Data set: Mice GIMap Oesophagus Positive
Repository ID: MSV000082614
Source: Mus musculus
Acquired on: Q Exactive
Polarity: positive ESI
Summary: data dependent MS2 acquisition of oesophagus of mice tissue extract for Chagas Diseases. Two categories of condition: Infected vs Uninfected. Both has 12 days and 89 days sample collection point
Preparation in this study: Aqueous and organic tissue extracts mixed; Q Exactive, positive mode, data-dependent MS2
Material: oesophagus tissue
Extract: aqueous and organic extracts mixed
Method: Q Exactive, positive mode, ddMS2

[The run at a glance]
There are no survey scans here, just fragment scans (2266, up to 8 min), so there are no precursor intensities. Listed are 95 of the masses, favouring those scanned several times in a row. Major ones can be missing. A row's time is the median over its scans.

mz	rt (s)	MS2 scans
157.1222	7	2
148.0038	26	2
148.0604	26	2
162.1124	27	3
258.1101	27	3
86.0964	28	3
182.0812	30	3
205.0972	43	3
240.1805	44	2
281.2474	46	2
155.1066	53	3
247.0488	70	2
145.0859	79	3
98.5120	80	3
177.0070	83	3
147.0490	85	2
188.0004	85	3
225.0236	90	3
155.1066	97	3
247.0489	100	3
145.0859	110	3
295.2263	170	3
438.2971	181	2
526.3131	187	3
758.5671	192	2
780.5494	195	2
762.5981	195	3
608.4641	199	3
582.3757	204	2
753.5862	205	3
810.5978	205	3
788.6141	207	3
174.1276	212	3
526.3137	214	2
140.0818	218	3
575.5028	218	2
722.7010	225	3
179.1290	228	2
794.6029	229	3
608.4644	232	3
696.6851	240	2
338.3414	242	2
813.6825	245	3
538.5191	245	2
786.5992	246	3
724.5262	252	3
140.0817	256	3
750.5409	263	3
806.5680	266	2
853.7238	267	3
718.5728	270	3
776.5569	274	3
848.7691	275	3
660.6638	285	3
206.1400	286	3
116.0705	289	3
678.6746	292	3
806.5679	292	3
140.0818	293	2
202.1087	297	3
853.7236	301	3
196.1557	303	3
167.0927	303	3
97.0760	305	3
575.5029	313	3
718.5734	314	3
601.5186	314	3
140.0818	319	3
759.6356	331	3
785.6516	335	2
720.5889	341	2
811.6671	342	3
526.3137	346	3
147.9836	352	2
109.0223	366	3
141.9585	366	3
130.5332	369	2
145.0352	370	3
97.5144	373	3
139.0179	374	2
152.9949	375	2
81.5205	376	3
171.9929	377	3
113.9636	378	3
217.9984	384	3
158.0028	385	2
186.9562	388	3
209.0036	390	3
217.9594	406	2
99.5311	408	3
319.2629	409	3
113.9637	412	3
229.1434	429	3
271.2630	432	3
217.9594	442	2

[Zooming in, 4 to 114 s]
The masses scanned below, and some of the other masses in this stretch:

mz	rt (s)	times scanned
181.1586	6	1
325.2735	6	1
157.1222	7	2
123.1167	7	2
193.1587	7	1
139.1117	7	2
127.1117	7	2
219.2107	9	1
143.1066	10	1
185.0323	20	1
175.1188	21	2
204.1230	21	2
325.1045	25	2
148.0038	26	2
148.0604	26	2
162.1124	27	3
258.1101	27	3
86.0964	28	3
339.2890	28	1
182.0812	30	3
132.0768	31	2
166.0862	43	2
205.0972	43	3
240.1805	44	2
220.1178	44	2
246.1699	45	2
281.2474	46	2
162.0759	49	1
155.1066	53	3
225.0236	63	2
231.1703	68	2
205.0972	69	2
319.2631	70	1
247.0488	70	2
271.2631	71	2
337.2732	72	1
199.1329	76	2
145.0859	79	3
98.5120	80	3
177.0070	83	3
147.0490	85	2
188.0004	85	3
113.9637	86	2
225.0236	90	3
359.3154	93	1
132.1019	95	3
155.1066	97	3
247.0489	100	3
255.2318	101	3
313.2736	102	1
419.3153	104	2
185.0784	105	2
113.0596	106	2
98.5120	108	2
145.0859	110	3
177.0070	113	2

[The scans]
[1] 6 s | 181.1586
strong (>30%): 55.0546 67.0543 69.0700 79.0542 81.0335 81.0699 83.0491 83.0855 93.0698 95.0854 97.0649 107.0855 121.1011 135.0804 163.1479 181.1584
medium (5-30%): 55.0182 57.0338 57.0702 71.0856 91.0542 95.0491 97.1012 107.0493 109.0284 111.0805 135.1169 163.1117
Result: Composition C12H21O+; not identified further. Estimated probability 1.00.
Peaks: 55.0182 C3H3O+ (loss of C9H18) | 55.0546 C4H7+ (loss of C8H14O) | 57.0338 C3H5O+ (loss of C9H16) | 57.0702 C4H9+ (loss of C8H12O) | 67.0543 C5H7+ (loss of C7H14O) | 69.0700 C5H9+ (loss of C7H12O) | 71.0856 C5H11+ (loss of C7H10O) | 79.0542 C6H7+ (loss of C6H14O) | 81.0335 C5H5O+ (loss of C7H16) | 81.0699 C6H9+ (loss of C6H12O) | 83.0491 C5H7O+ (loss of C7H14) | 83.0855 C6H11+ (loss of C6H10O) | 91.0542 C7H7+ | 93.0698 C7H9+ (loss of C5H12O) | 95.0491 C6H7O+ (loss of C6H14) | 95.0854 C7H11+ (loss of C5H10O) | 97.0649 C6H9O+ (loss of C6H12) | 97.1012 C7H13+ (loss of C5H8O) | 107.0855 C8H11+ (loss of C4H10O) | 111.0805 C7H11O+ (loss of C5H10) | 121.1011 C9H13+ (loss of C3H8O) | 135.1169 C10H15+ (loss of C2H6O) | 163.1479 C12H19+ (loss of H2O) | 181.1584 precursor

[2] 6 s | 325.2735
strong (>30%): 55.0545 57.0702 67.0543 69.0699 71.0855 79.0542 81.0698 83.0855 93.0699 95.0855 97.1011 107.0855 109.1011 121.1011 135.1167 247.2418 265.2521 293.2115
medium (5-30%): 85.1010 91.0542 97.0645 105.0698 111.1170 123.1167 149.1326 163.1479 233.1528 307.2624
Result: Composition C20H37O3+; not identified further. Estimated probability 1.00.
Peaks: 55.0545 C4H7+ | 57.0702 C4H9+ | 67.0543 C5H7+ | 69.0699 C5H9+ | 71.0855 C5H11+ | 79.0542 C6H7+ | 81.0698 C6H9+ | 83.0855 C6H11+ | 85.1010 C6H13+ | 91.0542 C7H7+ | 93.0699 C7H9+ | 95.0855 C7H11+ | 97.0645 C6H9O+ | 97.1011 C7H13+ | 105.0698 C8H9+ | 107.0855 C8H11+ | 109.1011 C8H13+ | 111.1170 C8H15+ | 121.1011 C9H13+ | 123.1167 C9H15+ | 135.1167 C10H15+ (loss of C10H22O3) | 149.1326 C11H17+ (loss of C9H20O3) | 163.1479 C12H19+ (loss of C8H18O3) | 247.2418 C18H31+ (loss of C2H6O3) | 265.2521 C18H33O+ (loss of C2H4O2) | 307.2624 C20H35O2+ (loss of H2O)

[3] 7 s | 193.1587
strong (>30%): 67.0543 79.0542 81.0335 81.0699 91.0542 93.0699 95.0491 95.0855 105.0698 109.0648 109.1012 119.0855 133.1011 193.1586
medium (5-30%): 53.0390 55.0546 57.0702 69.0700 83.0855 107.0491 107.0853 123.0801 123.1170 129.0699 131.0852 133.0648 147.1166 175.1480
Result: Composition C13H21O+; not identified further. Estimated probability 1.00.
Peaks: 53.0390 C4H5+ (loss of C9H16O) | 55.0546 C4H7+ (loss of C9H14O) | 57.0702 C4H9+ (loss of C9H12O) | 67.0543 C5H7+ (loss of C8H14O) | 69.0700 C5H9+ (loss of C8H12O) | 79.0542 C6H7+ (loss of C7H14O) | 81.0335 C5H5O+ (loss of C8H16) | 81.0699 C6H9+ (loss of C7H12O) | 83.0855 C6H11+ (loss of C7H10O) | 91.0542 C7H7+ (loss of C6H14O) | 93.0699 C7H9+ (loss of C6H12O) | 95.0491 C6H7O+ (loss of C7H14) | 95.0855 C7H11+ (loss of C6H10O) | 105.0698 C8H9+ (loss of C5H12O) | 107.0491 C7H7O+ (loss of C6H14) | 107.0853 C8H11+ (loss of C5H10O) | 109.0648 C7H9O+ (loss of C6H12) | 109.1012 C8H13+ (loss of C5H8O) | 119.0855 C9H11+ (loss of C4H10O) | 123.0801 C8H11O+ (loss of C5H10) | 123.1170 C9H15+ (loss of C4H6O) | 131.0852 C10H11+ | 133.1011 C10H13+ (loss of C3H8O) | 147.1166 C11H15+ (loss of C2H6O) | 175.1480 C13H19+ (loss of H2O) | 193.1586 precursor

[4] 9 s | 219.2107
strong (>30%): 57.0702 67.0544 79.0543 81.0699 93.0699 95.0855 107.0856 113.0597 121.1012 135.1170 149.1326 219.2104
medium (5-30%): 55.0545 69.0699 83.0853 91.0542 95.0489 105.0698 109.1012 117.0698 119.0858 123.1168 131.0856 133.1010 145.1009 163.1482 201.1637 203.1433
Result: Composition C16H27+; not identified further. Estimated probability 1.00.
Peaks: 55.0545 C4H7+ (loss of C12H20) | 57.0702 C4H9+ (loss of C12H18) | 67.0544 C5H7+ (loss of C11H20) | 69.0699 C5H9+ (loss of C11H18) | 79.0543 C6H7+ (loss of C10H20) | 81.0699 C6H9+ (loss of C10H18) | 83.0853 C6H11+ (loss of C10H16) | 91.0542 C7H7+ (loss of C9H20) | 93.0699 C7H9+ (loss of C9H18) | 95.0855 C7H11+ (loss of C9H16) | 105.0698 C8H9+ (loss of C8H18) | 107.0856 C8H11+ (loss of C8H16) | 109.1012 C8H13+ (loss of C8H14) | 119.0858 C9H11+ (loss of C7H16) | 121.1012 C9H13+ (loss of C7H14) | 123.1168 C9H15+ (loss of C7H12) | 133.1010 C10H13+ (loss of C6H14) | 135.1170 C10H15+ (loss of C6H12) | 149.1326 C11H17+ (loss of C5H10) | 163.1482 C12H19+ (loss of C4H8) | 219.2104 precursor

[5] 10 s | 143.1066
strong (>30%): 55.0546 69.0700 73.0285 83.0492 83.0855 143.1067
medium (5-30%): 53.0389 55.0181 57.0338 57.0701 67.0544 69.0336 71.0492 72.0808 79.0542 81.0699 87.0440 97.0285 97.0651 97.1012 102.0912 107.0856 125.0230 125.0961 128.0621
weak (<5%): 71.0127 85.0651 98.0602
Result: Composition C8H15O2+; not identified further. Estimated probability 1.00. Class: Lactones.
Peaks: 53.0389 C4H5+ (loss of C4H10O2) | 55.0181 C3H3O+ (loss of C5H12O) | 55.0546 C4H7+ (loss of C4H8O2) | 57.0338 C3H5O+ (loss of C5H10O) | 57.0701 C4H9+ (loss of C4H6O2) | 67.0544 C5H7+ (loss of C3H8O2) | 69.0336 C4H5O+ (loss of C4H10O) | 69.0700 C5H9+ (loss of C3H6O2) | 71.0127 C3H3O2+ (loss of C5H12) | 71.0492 C4H7O+ (loss of C4H8O) | 73.0285 C3H5O2+ (loss of C5H10) | 79.0542 C6H7+ | 81.0699 C6H9+ (loss of C2H6O2) | 83.0492 C5H7O+ (loss of C3H8O) | 83.0855 C6H11+ (loss of C2H4O2) | 87.0440 C4H7O2+ (loss of C4H8) | 97.0651 C6H9O+ (loss of C2H6O) | 97.1012 C7H13+ (loss of CH2O2) | 107.0856 C8H11+ (loss of 2 H2O) | 125.0961 C8H13O+ (loss of H2O) | 143.1067 precursor

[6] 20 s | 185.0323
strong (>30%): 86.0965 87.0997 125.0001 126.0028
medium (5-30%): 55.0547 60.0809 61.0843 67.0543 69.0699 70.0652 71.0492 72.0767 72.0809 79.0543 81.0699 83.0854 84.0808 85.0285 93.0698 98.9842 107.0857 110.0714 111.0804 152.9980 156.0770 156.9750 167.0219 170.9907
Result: Tentative composition C5H10KN2O3+. Another ion of the same compound would help confirm this.

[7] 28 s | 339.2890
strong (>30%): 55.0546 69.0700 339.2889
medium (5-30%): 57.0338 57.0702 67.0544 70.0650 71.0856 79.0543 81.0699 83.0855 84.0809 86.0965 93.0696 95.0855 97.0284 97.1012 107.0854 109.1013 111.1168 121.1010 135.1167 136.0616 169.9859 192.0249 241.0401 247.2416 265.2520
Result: C21H40O4, seen as [M+H-H2O]+: MG 18:1. Belongs to monoacylglycerol.
Peaks: 55.0546 C4H7+ | 57.0338 C3H5O+ | 57.0702 C4H9+ | 67.0544 C5H7+ | 69.0700 C5H9+ | 71.0856 C5H11+ | 79.0543 C6H7+ | 81.0699 C6H9+ | 83.0855 C6H11+ | 93.0696 C7H9+ | 95.0855 C7H11+ | 97.1012 C7H13+ | 107.0854 C8H11+ | 109.1013 C8H13+ | 111.1168 C8H15+ | 121.1010 C9H13+ | 135.1167 C10H15+ | 247.2416 C18H31+ (loss of C3H8O3) | 265.2520 C18H33O+ (loss of C3H6O2) | 339.2889 precursor

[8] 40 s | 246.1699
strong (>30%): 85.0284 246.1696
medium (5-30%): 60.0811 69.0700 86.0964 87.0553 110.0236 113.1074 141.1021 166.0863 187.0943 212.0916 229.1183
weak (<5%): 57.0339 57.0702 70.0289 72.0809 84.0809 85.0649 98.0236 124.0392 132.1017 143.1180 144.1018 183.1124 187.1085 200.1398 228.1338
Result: Composition C12H24NO4+; not identified further. Estimated probability 0.99.
Peaks: 60.0811 C3H10N+ (loss of C9H14O4) | 69.0700 C5H9+ (loss of C7H15NO4) | 85.0284 C4H5O2+ (loss of C8H19NO2) | 86.0964 C5H12N+ (loss of C7H12O4) | 110.0236 C5H4NO2+ | 166.0863 C9H12NO2+ | 246.1696 precursor

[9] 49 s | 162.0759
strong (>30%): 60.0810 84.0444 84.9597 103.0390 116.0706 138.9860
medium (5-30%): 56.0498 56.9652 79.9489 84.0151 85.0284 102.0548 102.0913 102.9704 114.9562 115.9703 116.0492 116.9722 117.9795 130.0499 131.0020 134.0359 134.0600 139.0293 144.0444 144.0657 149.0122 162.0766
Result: Likely formula C6H11NO4 ([M+H]+, ion C6H12NO4+).

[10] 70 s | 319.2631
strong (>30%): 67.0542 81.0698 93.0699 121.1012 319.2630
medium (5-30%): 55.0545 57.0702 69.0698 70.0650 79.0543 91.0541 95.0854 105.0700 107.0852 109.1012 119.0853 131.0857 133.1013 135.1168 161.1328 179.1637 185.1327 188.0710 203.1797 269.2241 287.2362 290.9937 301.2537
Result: Ion C21H35O2+; neutral C21H34O2, RDBE 5; structure open.
Peaks: 55.0545 C4H7+ | 57.0702 C4H9+ | 67.0542 C5H7+ | 69.0698 C5H9+ | 79.0543 C6H7+ | 81.0698 C6H9+ | 91.0541 C7H7+ | 93.0699 C7H9+ | 95.0854 C7H11+ | 105.0700 C8H9+ | 107.0852 C8H11+ | 109.1012 C8H13+ | 119.0853 C9H11+ | 121.1012 C9H13+ (loss of C12H22O2) | 131.0857 C10H11+ (loss of C11H24O2) | 133.1013 C10H13+ (loss of C11H22O2) | 135.1168 C10H15+ (loss of C11H20O2) | 161.1328 C12H17+ (loss of C9H18O2) | 203.1797 C15H23+ (loss of C6H12O2) | 287.2362 C20H31O+ (loss of CH4O) | 301.2537 C21H33O+ (loss of H2O) | 319.2630 precursor

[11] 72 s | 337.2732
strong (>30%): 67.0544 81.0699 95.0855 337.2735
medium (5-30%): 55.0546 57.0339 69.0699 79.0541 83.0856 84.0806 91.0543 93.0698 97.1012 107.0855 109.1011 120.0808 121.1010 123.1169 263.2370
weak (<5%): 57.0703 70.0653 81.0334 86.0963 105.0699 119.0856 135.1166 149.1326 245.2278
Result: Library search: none. No formula scored well. Fragments with one fitting formula: 149.1326 C11H17+, 135.1166 C10H15+, 123.1169 C9H15+, 121.1010 C9H13+, 120.0808 C8H10N+, 119.0856 C9H11+, 109.1011 C8H13+, 107.0855 C8H11+, 105.0699 C8H9+, 97.1012 C7H13+, 95.0855 C7H11+, 93.0698 C7H9+, 91.0543 C7H7+, 86.0963 C5H12N+, 84.0806 C5H10N+, 83.0856 C6H11+, 81.0699 C6H9+, 81.0334 C5H5O+, 79.0541 C6H7+, 70.0653 C4H8N+, 69.0699 C5H9+, 67.0544 C5H7+, 57.0703 C4H9+, 57.0339 C3H5O+, 55.0546 C4H7+. Possible markers: 120.0808 (phenylalanine immonium).

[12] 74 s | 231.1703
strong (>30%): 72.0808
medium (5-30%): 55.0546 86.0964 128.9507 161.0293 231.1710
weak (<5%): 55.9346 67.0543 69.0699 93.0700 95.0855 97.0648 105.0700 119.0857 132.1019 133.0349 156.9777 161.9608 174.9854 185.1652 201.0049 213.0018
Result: Likely formula C11H22N2O3 ([M+H]+, ion C11H23N2O3+). Estimated probability 0.98. Class: Carboxylic acids and derivatives.
Peaks: 55.0546 C4H7+ (loss of C7H16N2O3) | 72.0808 C4H10N+ (loss of C7H13NO3) | 86.0964 C5H12N+ (loss of C6H11NO3) | 132.1019 C6H14NO2+ (loss of C5H9NO) | 231.1710 precursor
Structure candidates for C11H22N2O3 [M+H]+, most likely first: Valylleucine, CC(C)CC(NC(=O)C(N)C(C)C)C(=O)O: 0.08 | ValylIsoleucine, CCC(C)C(NC(=O)C(N)C(C)C)C(=O)O: 0.05 | other: 0.87

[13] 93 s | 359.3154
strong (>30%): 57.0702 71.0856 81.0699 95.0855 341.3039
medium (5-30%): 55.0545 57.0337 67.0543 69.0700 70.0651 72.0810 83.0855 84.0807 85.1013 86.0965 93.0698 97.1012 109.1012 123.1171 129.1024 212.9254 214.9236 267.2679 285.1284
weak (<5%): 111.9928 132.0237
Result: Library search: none. No formula scored well. Fragments with one fitting formula: 129.1024 C6H13N2O+, 123.1171 C9H15+, 109.1012 C8H13+, 97.1012 C7H13+, 95.0855 C7H11+, 93.0698 C7H9+, 86.0965 C5H12N+, 85.1013 C6H13+, 84.0807 C5H10N+, 83.0855 C6H11+, 81.0699 C6H9+, 72.0810 C4H10N+, 71.0856 C5H11+, 70.0651 C4H8N+, 69.0700 C5H9+, 67.0543 C5H7+, 57.0702 C4H9+, 57.0337 C3H5O+, 55.0545 C4H7+. Possible markers: 86.0965 (leucine or isoleucine immonium), 84.0807 (lysine or pipecolate immonium).

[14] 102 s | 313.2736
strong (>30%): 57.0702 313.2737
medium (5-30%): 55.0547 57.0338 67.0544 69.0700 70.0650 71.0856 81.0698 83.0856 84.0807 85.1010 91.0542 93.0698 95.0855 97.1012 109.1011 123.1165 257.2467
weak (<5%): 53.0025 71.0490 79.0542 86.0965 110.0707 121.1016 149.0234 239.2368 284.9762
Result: The ion is best explained as C19H37O3+.
Peaks: 55.0547 C4H7+ | 57.0338 C3H5O+ | 57.0702 C4H9+ | 67.0544 C5H7+ | 69.0700 C5H9+ | 71.0856 C5H11+ | 79.0542 C6H7+ | 81.0698 C6H9+ | 83.0856 C6H11+ | 85.1010 C6H13+ | 91.0542 C7H7+ | 93.0698 C7H9+ | 95.0855 C7H11+ | 97.1012 C7H13+ | 109.1011 C8H13+ | 121.1016 C9H13+ | 123.1165 C9H15+ (loss of C10H22O3) | 239.2368 C16H31O+ (loss of C3H6O2) | 257.2467 C16H33O2+ (loss of C3H4O) | 313.2737 precursor

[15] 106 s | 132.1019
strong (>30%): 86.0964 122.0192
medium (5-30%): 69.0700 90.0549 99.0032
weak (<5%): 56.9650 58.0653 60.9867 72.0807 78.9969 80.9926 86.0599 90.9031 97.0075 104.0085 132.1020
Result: Likely formula C6H13NO2 ([M+H]+, ion C6H14NO2+). Estimated probability 0.99.
Peaks: 69.0700 C5H9+ (loss of CH5NO2) | 86.0599 C4H8NO+ (loss of C2H6O) | 86.0964 C5H12N+ (loss of CH2O2) | 90.0549 C3H8NO2+ (loss of C3H6) | 132.1020 precursor
Structure candidates for C6H13NO2 [M+H]+, most likely first: Leucine, CC(C)CC(N)C(=O)O: 0.21 | Isoleucine, CCC(C)C(N)C(=O)O: 0.13 | Norleucine, CCCCC(N)C(=O)O: 0.03 | other: 0.63

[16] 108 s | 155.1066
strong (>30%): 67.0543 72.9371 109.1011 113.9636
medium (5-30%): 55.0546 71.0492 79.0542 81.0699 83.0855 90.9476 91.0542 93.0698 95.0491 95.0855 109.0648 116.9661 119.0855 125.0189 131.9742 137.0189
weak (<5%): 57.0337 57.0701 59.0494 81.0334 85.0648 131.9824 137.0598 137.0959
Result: Likely formula C9H14O2 ([M+H]+, ion C9H15O2+). Estimated probability 0.92.
Peaks: 55.0546 C4H7+ (loss of C5H8O2) | 57.0337 C3H5O+ (loss of C6H10O) | 57.0701 C4H9+ (loss of C5H6O2) | 59.0494 C3H7O+ (loss of C6H8O) | 67.0543 C5H7+ (loss of C4H8O2) | 71.0492 C4H7O+ (loss of C5H8O) | 79.0542 C6H7+ (loss of C3H8O2) | 81.0334 C5H5O+ (loss of C4H10O) | 81.0699 C6H9+ (loss of C3H6O2) | 83.0855 C6H11+ (loss of C3H4O2) | 85.0648 C5H9O+ (loss of C4H6O) | 91.0542 C7H7+ | 93.0698 C7H9+ (loss of C2H6O2) | 95.0491 C6H7O+ (loss of C3H8O) | 95.0855 C7H11+ (loss of C2H4O2) | 109.0648 C7H9O+ (loss of C2H6O) | 109.1011 C8H13+ (loss of CH2O2) | 119.0855 C9H11+ (loss of 2 H2O) | 137.0959 C9H13O+ (loss of H2O)
Structure candidates for C9H14O2 [M+H]+, most likely first: 2-nonen-4-olide, CCCCCC1C=CC(=O)O1: 0.12 | other: 0.88

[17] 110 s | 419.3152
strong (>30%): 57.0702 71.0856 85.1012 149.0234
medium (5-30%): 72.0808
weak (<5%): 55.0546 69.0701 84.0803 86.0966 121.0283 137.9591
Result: Ion C26H43O4+; neutral C26H42O4, RDBE 6; structure open.
Peaks: 57.0702 C4H9+ | 71.0856 C5H11+ | 85.1012 C6H13+ | 149.0234 C8H5O3+

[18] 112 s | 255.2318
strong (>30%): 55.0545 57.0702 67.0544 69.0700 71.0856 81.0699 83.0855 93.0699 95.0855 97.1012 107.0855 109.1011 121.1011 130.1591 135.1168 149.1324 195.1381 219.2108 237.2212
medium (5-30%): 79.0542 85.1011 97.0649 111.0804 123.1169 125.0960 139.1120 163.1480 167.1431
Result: Composition C16H31O2+; not identified further. Estimated probability 1.00.
Peaks: 55.0545 C4H7+ | 57.0702 C4H9+ (loss of C12H22O2) | 67.0544 C5H7+ (loss of C11H24O2) | 69.0700 C5H9+ (loss of C11H22O2) | 71.0856 C5H11+ (loss of C11H20O2) | 79.0542 C6H7+ | 81.0699 C6H9+ (loss of C10H22O2) | 83.0855 C6H11+ (loss of C10H20O2) | 85.1011 C6H13+ (loss of C10H18O2) | 93.0699 C7H9+ | 95.0855 C7H11+ (loss of C9H20O2) | 97.0649 C6H9O+ (loss of C10H22O) | 97.1012 C7H13+ (loss of C9H18O2) | 107.0855 C8H11+ | 109.1011 C8H13+ (loss of C8H18O2) | 111.0804 C7H11O+ (loss of C9H20O) | 121.1011 C9H13+ | 123.1169 C9H15+ (loss of C7H16O2) | 125.0960 C8H13O+ (loss of C8H18O) | 135.1168 C10H15+ | 139.1120 C9H15O+ (loss of C7H16O) | 167.1431 C11H19O+ (loss of C5H12O) | 219.2108 C16H27+ (loss of 2 H2O) | 237.2212 C16H29O+ (loss of H2O)

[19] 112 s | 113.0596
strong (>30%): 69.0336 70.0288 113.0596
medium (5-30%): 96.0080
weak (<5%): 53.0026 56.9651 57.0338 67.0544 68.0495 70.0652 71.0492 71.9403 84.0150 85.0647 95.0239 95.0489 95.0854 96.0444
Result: Composition C6H9O2+; not identified further. Estimated probability 0.99.
Peaks: 67.0544 C5H7+ (loss of CH2O2) | 69.0336 C4H5O+ (loss of C2H4O) | 71.0492 C4H7O+ (loss of C2H2O) | 113.0596 precursor
Structure candidates for C6H10O3 [M+H-H2O]+, most likely first: (Hydroxyethyl)methacrylate, C=C(C)C(=O)OCCO: 0.30 | other: 0.70

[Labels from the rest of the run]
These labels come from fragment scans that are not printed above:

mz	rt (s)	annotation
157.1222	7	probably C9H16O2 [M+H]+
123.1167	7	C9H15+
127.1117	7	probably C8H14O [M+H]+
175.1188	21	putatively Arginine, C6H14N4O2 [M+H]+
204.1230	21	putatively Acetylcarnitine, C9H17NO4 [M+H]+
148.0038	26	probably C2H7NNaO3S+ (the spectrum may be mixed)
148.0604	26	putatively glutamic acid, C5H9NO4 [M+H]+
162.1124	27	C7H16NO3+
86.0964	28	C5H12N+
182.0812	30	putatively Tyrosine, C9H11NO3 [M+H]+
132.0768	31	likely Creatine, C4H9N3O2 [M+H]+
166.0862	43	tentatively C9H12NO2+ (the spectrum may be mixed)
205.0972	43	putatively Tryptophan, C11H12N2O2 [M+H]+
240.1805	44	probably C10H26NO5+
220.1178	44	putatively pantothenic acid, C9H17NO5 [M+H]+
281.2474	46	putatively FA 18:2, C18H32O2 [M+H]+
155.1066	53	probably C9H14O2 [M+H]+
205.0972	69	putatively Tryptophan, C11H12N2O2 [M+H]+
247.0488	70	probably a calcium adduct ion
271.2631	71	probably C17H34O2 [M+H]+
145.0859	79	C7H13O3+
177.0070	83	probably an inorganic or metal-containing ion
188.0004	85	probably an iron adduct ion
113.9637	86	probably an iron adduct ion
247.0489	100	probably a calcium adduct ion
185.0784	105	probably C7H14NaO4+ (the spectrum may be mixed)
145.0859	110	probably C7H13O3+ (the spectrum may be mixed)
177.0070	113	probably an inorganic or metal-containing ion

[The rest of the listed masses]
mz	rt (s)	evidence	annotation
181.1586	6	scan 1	C12H21O+
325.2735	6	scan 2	C20H37O3+
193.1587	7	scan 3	C13H21O+
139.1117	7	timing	probably [M+H-H2O]+ of the molecule that gives 157.1222 (C9H16O2)
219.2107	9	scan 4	C16H27+
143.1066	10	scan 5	C8H15O2+
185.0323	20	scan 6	tentatively C5H10KN2O3+
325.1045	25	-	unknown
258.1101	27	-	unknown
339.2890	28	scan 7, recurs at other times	putatively MG 18:1, C21H40O4 [M+H-H2O]+ (perhaps background, or a peak's tail)
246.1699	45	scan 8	C12H24NO4+
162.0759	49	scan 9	probably C6H11NO4 [M+H]+
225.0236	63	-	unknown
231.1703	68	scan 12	probably C11H22N2O3 [M+H]+
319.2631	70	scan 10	C21H35O2+
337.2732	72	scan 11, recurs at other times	unknown (perhaps background, or a peak's tail)
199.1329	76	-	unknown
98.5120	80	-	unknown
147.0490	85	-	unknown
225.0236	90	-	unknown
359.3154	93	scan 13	unknown
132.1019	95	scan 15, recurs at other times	probably C6H13NO2 [M+H]+ (perhaps background, or a peak's tail)
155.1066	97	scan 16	probably C9H14O2 [M+H]+
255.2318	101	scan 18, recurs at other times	C16H31O2+ (perhaps background, or a peak's tail)
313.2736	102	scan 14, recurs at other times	C19H37O3+ (perhaps background, or a peak's tail)
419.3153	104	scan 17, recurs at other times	C26H43O4+ (perhaps background, or a peak's tail)
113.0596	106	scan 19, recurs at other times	C6H9O2+ (perhaps background, or a peak's tail)
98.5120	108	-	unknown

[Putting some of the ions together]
- At 7 s, 2 masses probably come from one molecule, C9H16O2: 157.1222 [M+H]+ and 139.1117 [M+H-H2O]+.